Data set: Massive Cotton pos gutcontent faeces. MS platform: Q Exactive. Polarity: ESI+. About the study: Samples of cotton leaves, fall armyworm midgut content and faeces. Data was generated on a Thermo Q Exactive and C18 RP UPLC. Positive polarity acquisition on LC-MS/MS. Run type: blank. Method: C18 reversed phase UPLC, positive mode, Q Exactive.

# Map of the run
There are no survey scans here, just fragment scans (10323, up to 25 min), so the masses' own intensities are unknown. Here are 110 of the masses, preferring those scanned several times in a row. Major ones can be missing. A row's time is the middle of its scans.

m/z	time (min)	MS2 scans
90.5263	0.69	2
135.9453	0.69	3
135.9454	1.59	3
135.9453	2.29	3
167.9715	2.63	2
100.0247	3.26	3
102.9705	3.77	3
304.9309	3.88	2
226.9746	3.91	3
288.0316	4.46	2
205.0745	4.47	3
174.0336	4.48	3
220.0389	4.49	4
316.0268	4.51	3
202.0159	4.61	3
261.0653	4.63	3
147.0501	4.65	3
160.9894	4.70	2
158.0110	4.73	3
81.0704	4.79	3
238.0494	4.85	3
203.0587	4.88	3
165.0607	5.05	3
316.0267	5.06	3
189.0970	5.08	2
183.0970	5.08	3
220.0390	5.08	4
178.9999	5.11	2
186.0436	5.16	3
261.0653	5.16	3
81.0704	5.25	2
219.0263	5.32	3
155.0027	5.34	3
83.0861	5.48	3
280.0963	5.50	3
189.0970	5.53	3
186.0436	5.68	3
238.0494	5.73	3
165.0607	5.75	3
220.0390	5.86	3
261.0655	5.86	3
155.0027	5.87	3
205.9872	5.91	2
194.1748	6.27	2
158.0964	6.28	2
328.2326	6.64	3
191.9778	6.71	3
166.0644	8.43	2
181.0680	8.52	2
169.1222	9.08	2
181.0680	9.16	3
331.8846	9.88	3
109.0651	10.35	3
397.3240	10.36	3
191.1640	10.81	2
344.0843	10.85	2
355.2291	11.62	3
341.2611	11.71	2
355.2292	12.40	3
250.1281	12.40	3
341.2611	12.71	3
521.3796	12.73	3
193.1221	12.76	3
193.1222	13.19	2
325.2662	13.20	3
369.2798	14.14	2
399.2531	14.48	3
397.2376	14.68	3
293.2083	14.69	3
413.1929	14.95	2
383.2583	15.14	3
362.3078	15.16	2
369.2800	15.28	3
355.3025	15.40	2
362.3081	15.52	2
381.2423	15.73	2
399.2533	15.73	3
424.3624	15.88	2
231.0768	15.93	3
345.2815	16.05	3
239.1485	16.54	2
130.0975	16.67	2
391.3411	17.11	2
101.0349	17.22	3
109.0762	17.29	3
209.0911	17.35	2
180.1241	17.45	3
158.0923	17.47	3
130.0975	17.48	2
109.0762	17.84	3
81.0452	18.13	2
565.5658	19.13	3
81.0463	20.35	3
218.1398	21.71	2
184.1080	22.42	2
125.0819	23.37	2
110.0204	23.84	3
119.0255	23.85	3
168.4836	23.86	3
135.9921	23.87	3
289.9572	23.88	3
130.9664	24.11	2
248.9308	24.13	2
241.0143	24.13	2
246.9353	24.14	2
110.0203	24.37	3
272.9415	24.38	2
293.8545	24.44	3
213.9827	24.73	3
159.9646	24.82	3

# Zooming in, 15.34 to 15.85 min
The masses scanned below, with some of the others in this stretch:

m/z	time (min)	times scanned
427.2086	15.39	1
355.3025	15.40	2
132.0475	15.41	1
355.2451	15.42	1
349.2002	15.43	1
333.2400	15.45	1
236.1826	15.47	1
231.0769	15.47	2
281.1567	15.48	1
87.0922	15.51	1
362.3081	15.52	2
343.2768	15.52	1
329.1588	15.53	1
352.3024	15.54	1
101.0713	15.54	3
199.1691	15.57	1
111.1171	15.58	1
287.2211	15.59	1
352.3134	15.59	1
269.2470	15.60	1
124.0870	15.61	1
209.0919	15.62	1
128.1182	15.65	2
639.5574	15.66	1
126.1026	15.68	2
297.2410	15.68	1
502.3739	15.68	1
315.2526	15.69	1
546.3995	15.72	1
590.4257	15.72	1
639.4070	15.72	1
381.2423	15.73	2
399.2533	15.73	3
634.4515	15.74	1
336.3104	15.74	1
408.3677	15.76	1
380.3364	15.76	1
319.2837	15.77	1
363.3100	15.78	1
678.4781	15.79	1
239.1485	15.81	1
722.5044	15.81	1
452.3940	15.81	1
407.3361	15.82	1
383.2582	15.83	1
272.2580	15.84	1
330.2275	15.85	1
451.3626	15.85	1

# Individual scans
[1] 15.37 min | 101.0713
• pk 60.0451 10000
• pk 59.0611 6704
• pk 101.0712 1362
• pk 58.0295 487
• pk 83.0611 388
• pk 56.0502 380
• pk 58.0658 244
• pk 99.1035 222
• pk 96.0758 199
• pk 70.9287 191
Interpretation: Ion formula probably C4H9N2O+. Estimated probability 0.88.
Annotated peaks: m/z 58.0295 C2H4NO+ loss of C2H5N | m/z 59.0611 C2H7N2+ loss of C2H2O | m/z 60.0451 C2H6NO+ loss of C2H3N | m/z 101.0712 C4H9N2O+ precursor

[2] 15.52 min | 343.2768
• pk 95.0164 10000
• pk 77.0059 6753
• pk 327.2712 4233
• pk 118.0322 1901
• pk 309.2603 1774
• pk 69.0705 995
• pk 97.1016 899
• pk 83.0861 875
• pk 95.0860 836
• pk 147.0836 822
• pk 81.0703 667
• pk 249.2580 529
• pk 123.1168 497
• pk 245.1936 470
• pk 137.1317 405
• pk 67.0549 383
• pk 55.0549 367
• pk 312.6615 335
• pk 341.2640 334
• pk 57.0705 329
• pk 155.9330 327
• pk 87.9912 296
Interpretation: By mass alone: 97.1016 C7H13+, 95.0860 C7H11+, 83.0861 C6H11+, 81.0703 C6H9+, 69.0705 C5H9+.

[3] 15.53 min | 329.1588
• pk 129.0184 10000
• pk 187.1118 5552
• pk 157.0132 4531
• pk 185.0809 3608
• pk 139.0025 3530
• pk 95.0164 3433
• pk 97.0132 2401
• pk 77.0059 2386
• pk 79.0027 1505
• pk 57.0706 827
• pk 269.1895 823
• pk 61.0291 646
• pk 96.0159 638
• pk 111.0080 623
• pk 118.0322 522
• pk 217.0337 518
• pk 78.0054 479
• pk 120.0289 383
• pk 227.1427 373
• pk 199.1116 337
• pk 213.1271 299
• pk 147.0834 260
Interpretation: Likely formula C16H24O7 ([M+H]+, ion C16H25O7+). Estimated probability 0.71.
Annotated peaks: m/z 57.0706 C4H9+ | m/z 61.0291 C2H5O2+ | m/z 111.0080 C5H3O3+ | m/z 129.0184 C5H5O4+ | m/z 157.0132 C6H5O5+ | m/z 185.0809 C9H13O4+ | m/z 187.1118 C13H15O+

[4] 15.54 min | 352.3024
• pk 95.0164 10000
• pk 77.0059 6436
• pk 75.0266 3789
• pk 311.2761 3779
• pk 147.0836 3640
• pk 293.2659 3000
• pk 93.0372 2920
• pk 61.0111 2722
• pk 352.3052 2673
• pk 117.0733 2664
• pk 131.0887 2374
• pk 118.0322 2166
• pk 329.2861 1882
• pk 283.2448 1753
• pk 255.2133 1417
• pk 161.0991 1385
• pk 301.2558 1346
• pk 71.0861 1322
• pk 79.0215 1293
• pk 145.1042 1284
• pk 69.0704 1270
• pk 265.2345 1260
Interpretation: By mass alone: 71.0861 C5H11+, 69.0704 C5H9+.

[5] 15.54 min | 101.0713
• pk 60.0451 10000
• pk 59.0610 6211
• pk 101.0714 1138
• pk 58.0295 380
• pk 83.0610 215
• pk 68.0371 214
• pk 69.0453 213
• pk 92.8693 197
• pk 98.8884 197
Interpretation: Composition C4H9N2O+; not identified further. Estimated probability 0.95.
Annotated peaks: m/z 59.0610 C2H7N2+ loss of C2H2O | m/z 60.0451 C2H6NO+ loss of C2H3N | m/z 101.0714 C4H9N2O+ precursor

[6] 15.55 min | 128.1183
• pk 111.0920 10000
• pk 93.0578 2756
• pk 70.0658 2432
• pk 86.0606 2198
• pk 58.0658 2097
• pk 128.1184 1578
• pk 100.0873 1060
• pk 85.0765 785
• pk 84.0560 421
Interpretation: Composition C6H14N3+; not identified further. Estimated probability 1.00.
Annotated peaks: m/z 58.0658 C3H8N+ loss of C3H6N2 | m/z 70.0658 C4H8N+ loss of C2H6N2 | m/z 84.0560 C3H6N3+ loss of C3H8 | m/z 85.0765 C4H9N2+ loss of C2H5N | m/z 100.0873 C4H10N3+ loss of C2H4 | m/z 111.0920 C6H11N2+ loss of NH3 | m/z 128.1184 C6H14N3+ precursor
Possible structures for C6H13N3 [M+H]+ (probability): 3-(3-aminopropylamino)propanenitrile, N#CCCNCCCN, p=0.10 | (2-methyl-1,4,5,6-tetrahydropyrimidin-6-yl)methanamine, CC1=NCCC(CN)N1, p=0.06 | other, p=0.84

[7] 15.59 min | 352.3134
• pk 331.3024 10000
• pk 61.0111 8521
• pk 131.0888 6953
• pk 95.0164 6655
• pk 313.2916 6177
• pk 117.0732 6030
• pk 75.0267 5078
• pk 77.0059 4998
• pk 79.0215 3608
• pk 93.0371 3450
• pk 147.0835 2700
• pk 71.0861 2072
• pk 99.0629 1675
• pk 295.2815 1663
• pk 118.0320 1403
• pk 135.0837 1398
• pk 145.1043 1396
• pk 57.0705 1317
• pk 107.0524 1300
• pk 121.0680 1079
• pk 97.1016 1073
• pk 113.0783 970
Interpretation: By mass alone: 97.1016 C7H13+, 71.0861 C5H11+, 57.0705 C4H9+.

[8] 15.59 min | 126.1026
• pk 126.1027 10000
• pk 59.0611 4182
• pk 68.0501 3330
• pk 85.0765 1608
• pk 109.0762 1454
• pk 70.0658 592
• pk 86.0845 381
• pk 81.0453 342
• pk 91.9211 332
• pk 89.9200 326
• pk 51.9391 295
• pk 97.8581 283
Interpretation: Composition C6H12N3+; not identified further. Estimated probability 1.00.
Annotated peaks: m/z 59.0611 C2H7N2+ loss of C4H5N | m/z 68.0501 C4H6N+ loss of C2H6N2 | m/z 70.0658 C4H8N+ loss of C2H4N2 | m/z 81.0453 C4H5N2+ loss of C2H7N | m/z 85.0765 C4H9N2+ loss of C2H3N | m/z 109.0762 C6H9N2+ loss of NH3 | m/z 126.1027 C6H12N3+ precursor

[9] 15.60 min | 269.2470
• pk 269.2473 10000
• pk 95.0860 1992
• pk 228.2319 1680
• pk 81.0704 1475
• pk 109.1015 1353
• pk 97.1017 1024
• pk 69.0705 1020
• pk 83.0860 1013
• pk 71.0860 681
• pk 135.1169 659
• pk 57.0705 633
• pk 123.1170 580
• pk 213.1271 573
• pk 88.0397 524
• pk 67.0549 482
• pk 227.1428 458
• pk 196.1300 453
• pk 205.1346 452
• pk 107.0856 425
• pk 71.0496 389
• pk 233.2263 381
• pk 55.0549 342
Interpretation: Composition C17H33O2+; not identified further. Estimated probability 1.00.
Annotated peaks: m/z 55.0549 C4H7+ | m/z 57.0705 C4H9+ | m/z 67.0549 C5H7+ | m/z 69.0705 C5H9+ | m/z 71.0496 C4H7O+ | m/z 71.0860 C5H11+ | m/z 81.0704 C6H9+ | m/z 83.0860 C6H11+ | m/z 95.0860 C7H11+ | m/z 97.1017 C7H13+ | m/z 107.0856 C8H11+ | m/z 109.1015 C8H13+ | m/z 123.1170 C9H15+ | m/z 135.1169 C10H15+ | m/z 233.2263 C17H29+ loss of 2 H2O | m/z 269.2473 C17H33O2+ precursor

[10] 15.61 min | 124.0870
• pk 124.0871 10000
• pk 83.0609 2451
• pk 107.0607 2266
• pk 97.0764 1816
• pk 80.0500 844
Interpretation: Composition C6H10N3+; not identified further. Estimated probability 1.00.
Annotated peaks: m/z 80.0500 C5H6N+ loss of CH4N2 | m/z 83.0609 C4H7N2+ loss of C2H3N | m/z 97.0764 C5H9N2+ loss of HCN | m/z 107.0607 C6H7N2+ loss of NH3 | m/z 124.0871 C6H10N3+ precursor

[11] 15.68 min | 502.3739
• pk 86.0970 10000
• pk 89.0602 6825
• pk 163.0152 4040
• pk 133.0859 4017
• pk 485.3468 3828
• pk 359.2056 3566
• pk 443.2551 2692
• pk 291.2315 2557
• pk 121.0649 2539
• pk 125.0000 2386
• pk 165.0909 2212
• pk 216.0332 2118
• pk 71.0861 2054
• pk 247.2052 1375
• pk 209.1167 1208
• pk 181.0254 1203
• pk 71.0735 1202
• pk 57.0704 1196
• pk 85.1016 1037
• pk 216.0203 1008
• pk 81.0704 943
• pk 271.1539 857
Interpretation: Composition C27H52NO7+; not identified further. Estimated probability 0.92.
Annotated peaks: m/z 57.0704 C4H9+ | m/z 71.0861 C5H11+ | m/z 81.0704 C6H9+ | m/z 85.1016 C6H13+ | m/z 121.0649 C8H9O+ | m/z 165.0909 C10H13O2+ | m/z 271.1539 C14H23O5+ | m/z 485.3468 C27H49O7+ loss of NH3

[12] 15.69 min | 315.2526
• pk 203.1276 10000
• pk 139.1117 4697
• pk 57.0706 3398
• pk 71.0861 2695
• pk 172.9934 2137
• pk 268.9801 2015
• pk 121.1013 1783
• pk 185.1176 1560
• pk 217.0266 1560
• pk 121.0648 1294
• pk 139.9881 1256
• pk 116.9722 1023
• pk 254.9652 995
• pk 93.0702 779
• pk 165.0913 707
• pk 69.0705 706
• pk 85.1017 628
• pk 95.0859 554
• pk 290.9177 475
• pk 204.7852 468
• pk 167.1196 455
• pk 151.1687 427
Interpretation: Likely formula C18H34O4 ([M+H]+, ion C18H35O4+). Estimated probability 0.86.
Annotated peaks: m/z 57.0706 C4H9+ | m/z 69.0705 C5H9+ | m/z 71.0861 C5H11+ | m/z 85.1017 C6H13+ | m/z 93.0702 C7H9+ | m/z 95.0859 C7H11+ | m/z 121.0648 C8H9O+ | m/z 121.1013 C9H13+ | m/z 139.1117 C9H15O+ | m/z 165.0913 C10H13O2+ | m/z 185.1176 C10H17O3+ | m/z 203.1276 C10H19O4+
Possible structures for C18H34O4 [M+H]+ (probability): Dibutyl sebacate, CCCCOC(=O)CCCCCCCCC(=O)OCCCC, p=0.19 | 10-octoxy-10-oxodecanoic acid, CCCCCCCCOC(=O)CCCCCCCCC(=O)O, p=0.04 | other, p=0.77

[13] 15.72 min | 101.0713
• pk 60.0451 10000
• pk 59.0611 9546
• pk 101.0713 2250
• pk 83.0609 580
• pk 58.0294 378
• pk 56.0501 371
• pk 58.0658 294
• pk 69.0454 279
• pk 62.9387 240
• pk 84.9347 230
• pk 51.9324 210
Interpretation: Composition C4H9N2O+; not identified further. Estimated probability 0.95.
Annotated peaks: m/z 59.0611 C2H7N2+ loss of C2H2O | m/z 60.0451 C2H6NO+ loss of C2H3N | m/z 83.0609 C4H7N2+ loss of H2O | m/z 101.0713 C4H9N2O+ precursor

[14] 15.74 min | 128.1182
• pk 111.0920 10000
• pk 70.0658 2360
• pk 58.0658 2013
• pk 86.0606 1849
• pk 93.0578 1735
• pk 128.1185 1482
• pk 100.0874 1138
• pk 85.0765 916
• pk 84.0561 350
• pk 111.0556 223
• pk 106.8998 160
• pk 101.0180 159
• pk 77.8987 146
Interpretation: Composition C6H14N3+; not identified further. Estimated probability 1.00.
Annotated peaks: m/z 58.0658 C3H8N+ loss of C3H6N2 | m/z 70.0658 C4H8N+ loss of C2H6N2 | m/z 85.0765 C4H9N2+ loss of C2H5N | m/z 100.0874 C4H10N3+ loss of C2H4 | m/z 111.0920 C6H11N2+ loss of NH3 | m/z 128.1185 C6H14N3+ precursor
Possible structures for C6H13N3 [M+H]+ (probability): 3-(3-aminopropylamino)propanenitrile, N#CCCNCCCN, p=0.10 | (2-methyl-1,4,5,6-tetrahydropyrimidin-6-yl)methanamine, CC1=NCCC(CN)N1, p=0.06 | other, p=0.84

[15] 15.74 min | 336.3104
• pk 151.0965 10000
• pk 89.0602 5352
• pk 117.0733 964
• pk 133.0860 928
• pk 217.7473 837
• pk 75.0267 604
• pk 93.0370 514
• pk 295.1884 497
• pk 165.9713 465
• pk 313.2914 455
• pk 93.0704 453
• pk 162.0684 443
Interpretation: Likely Triethylene Glycol Monododecyl Ether, CCCCCCCCCCCCOCCOCCOCCO or a close isomer (C18H38O4, [M+NH4]+). Estimated probability 0.74.
Annotated peaks: m/z 93.0704 C7H9+ | m/z 151.0965 C6H15O4+

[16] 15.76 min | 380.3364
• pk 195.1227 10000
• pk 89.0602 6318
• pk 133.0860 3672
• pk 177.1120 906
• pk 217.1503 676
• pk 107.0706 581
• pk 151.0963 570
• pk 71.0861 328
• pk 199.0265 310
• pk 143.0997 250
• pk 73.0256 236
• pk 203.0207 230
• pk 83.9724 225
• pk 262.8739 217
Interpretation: [M+NH4]+ of C20H42O5; a weak lead is 3,6,9,12-Tetraoxatetracosan-1-ol, CCCCCCCCCCCCOCCOCCOCCOCCO or something close to it. Estimated probability 0.69.
Annotated peaks: m/z 107.0706 C4H11O3+ | m/z 151.0963 C6H15O4+ | m/z 195.1227 C8H19O5+

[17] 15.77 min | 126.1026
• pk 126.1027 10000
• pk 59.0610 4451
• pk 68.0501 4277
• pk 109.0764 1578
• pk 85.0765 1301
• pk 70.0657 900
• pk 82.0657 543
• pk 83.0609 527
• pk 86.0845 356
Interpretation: Composition C6H12N3+; not identified further. Estimated probability 1.00.
Annotated peaks: m/z 59.0610 C2H7N2+ loss of C4H5N | m/z 68.0501 C4H6N+ loss of C2H6N2 | m/z 70.0657 C4H8N+ loss of C2H4N2 | m/z 82.0657 C5H8N+ loss of CH4N2 | m/z 83.0609 C4H7N2+ loss of C2H5N | m/z 85.0765 C4H9N2+ loss of C2H3N | m/z 109.0764 C6H9N2+ loss of NH3 | m/z 126.1027 C6H12N3+ precursor

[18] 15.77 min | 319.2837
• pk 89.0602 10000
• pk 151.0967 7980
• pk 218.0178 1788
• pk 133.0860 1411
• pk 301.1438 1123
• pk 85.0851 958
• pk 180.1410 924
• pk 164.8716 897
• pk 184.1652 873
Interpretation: Appears at about the same time as scan 15, and the two masses fit one molecule, C18H38O4, as [M+NH4]+ there and [M+H]+ here. Likely Triethylene Glycol Monododecyl Ether, CCCCCCCCCCCCOCCOCCOCCO or a close isomer (C18H38O4, [M+H]+). Estimated probability 0.76.
Annotated peaks: m/z 151.0967 C6H15O4+

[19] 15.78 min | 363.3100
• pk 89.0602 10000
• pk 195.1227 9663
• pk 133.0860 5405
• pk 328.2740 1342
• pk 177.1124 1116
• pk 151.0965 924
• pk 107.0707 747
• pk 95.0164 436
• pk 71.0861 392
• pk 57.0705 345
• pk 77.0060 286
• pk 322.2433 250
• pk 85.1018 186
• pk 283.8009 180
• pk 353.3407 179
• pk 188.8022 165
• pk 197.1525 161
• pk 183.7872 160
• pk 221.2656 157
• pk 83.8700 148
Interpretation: Comes out with scan 16, and together they fit one molecule, C20H42O5, as [M+NH4]+ there and [M+H]+ here. So this ion is probably C20H43O5+.
Annotated peaks: m/z 107.0707 C4H11O3+ | m/z 151.0965 C6H15O4+ | m/z 195.1227 C8H19O5+

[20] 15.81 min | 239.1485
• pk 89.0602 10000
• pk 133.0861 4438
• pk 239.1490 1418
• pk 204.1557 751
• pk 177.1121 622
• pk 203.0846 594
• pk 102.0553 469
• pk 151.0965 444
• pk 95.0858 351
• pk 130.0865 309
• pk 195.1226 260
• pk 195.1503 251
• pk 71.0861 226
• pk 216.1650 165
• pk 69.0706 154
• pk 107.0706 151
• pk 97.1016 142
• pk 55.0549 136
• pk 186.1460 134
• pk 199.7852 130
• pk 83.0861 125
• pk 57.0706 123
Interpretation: Composition C10H23O6+; not identified further. Possibly formed in the source. Estimated probability 1.00.
Annotated peaks: m/z 89.0602 C4H9O2+ | m/z 133.0861 C6H13O3+ | m/z 151.0965 C6H15O4+ loss of C4H8O2 | m/z 177.1121 C8H17O4+ loss of C2H6O2 | m/z 239.1490 C10H23O6+ precursor

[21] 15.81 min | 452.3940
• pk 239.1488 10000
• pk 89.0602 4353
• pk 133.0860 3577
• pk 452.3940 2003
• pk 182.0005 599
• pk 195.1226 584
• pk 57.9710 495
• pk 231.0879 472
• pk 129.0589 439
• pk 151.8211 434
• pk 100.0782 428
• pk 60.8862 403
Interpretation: Likely formula C24H50O6 ([M+NH4]+, ion C24H54NO6+). Estimated probability 0.93. Likely class: Organooxygen compounds.
Annotated peaks: m/z 195.1226 C8H19O5+ | m/z 239.1488 C10H23O6+ | m/z 452.3940 C24H54NO6+ precursor
Possible structures for C24H50O6 [M+NH4]+ (probability): CCCCCCCCCCCCCCOCCOCCOCCOCCOCCO, p=0.56 | other, p=0.44

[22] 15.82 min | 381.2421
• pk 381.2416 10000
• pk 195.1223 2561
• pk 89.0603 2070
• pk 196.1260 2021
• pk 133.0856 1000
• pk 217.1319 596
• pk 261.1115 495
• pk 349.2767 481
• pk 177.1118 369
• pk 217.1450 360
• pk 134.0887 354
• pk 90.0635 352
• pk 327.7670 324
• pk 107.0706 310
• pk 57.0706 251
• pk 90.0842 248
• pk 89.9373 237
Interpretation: By mass alone: 107.0706 C4H11O3+, 89.0603 C4H9O2+, 57.0706 C4H9+.

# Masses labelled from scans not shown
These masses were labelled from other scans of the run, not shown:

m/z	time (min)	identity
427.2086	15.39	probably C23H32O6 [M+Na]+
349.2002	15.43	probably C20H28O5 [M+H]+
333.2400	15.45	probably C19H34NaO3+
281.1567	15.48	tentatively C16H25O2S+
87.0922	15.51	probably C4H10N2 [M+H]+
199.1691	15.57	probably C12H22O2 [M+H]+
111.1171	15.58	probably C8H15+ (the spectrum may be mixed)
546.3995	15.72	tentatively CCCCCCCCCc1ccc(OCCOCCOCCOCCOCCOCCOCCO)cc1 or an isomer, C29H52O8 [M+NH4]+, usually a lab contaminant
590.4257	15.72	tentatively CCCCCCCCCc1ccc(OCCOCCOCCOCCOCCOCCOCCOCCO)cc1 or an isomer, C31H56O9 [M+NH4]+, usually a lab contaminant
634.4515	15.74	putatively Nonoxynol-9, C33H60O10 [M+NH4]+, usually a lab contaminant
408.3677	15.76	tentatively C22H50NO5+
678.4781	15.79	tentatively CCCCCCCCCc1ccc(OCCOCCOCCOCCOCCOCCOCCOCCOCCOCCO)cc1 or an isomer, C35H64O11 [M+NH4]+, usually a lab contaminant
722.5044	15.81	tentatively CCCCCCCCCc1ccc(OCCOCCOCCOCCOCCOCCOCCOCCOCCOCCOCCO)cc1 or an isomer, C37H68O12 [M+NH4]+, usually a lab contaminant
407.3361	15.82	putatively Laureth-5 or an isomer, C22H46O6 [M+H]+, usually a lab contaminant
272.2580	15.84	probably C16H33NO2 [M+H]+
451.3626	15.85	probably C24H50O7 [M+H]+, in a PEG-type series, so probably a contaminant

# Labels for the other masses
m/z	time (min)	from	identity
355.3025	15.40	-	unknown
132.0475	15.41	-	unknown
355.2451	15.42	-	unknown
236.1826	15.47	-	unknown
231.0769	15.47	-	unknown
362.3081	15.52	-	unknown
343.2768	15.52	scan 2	unknown
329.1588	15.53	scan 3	probably C16H24O7 [M+H]+
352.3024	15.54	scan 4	unknown
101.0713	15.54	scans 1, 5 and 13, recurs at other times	tentatively C4H9N2O+ (perhaps background, or a peak's tail)
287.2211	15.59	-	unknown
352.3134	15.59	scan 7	unknown
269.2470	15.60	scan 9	C17H33O2+
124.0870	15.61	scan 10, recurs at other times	C6H10N3+ (perhaps background, or a peak's tail)
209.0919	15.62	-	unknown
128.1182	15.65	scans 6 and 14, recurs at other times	C6H14N3+ (perhaps background, or a peak's tail)
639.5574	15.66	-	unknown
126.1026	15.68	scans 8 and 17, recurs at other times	C6H12N3+ (perhaps background, or a peak's tail)
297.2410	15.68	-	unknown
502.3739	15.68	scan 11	C27H52NO7+, in a PEG-type series, so probably a contaminant
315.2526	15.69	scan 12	probably C18H34O4 [M+H]+
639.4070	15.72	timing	probably [M+Na]+ of the molecule that gives 634.4515 (putatively Nonoxynol-9), usually a lab contaminant
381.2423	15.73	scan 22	unknown
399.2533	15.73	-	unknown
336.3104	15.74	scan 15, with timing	probably [M+NH4]+ of the molecule that gives 319.2837 (likely Triethylene Glycol Monododecyl Ether or an isomer), usually a lab contaminant
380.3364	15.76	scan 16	tentatively 3,6,9,12-Tetraoxatetracosan-1-ol or an isomer, C20H42O5 [M+NH4]+, usually a lab contaminant
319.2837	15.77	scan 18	likely Triethylene Glycol Monododecyl Ether or an isomer, C18H38O4 [M+H]+, usually a lab contaminant
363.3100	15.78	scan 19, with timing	probably [M+H]+ of the molecule that gives 380.3364 (tentatively 3,6,9,12-Tetraoxatetracosan-1-ol or an isomer), usually a lab contaminant
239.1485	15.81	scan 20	C10H23O6+
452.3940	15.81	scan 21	probably C24H50O6 [M+NH4]+
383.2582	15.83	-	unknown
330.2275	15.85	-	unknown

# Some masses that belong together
- At 15.74 min, 2 masses probably come from one molecule, putatively Nonoxynol-9 (C33H60O10), usually a lab contaminant: 634.4515 [M+NH4]+ and 639.4070 [M+Na]+.
- At 15.76 min, 2 masses probably come from one molecule, tentatively 3,6,9,12-Tetraoxatetracosan-1-ol or an isomer (C20H42O5), usually a lab contaminant: 380.3364 [M+NH4]+ and 363.3100 [M+H]+.
- At 15.77 min, 2 masses probably come from one molecule, likely Triethylene Glycol Monododecyl Ether or an isomer (C18H38O4), usually a lab contaminant: 319.2837 [M+H]+ and 336.3104 [M+NH4]+.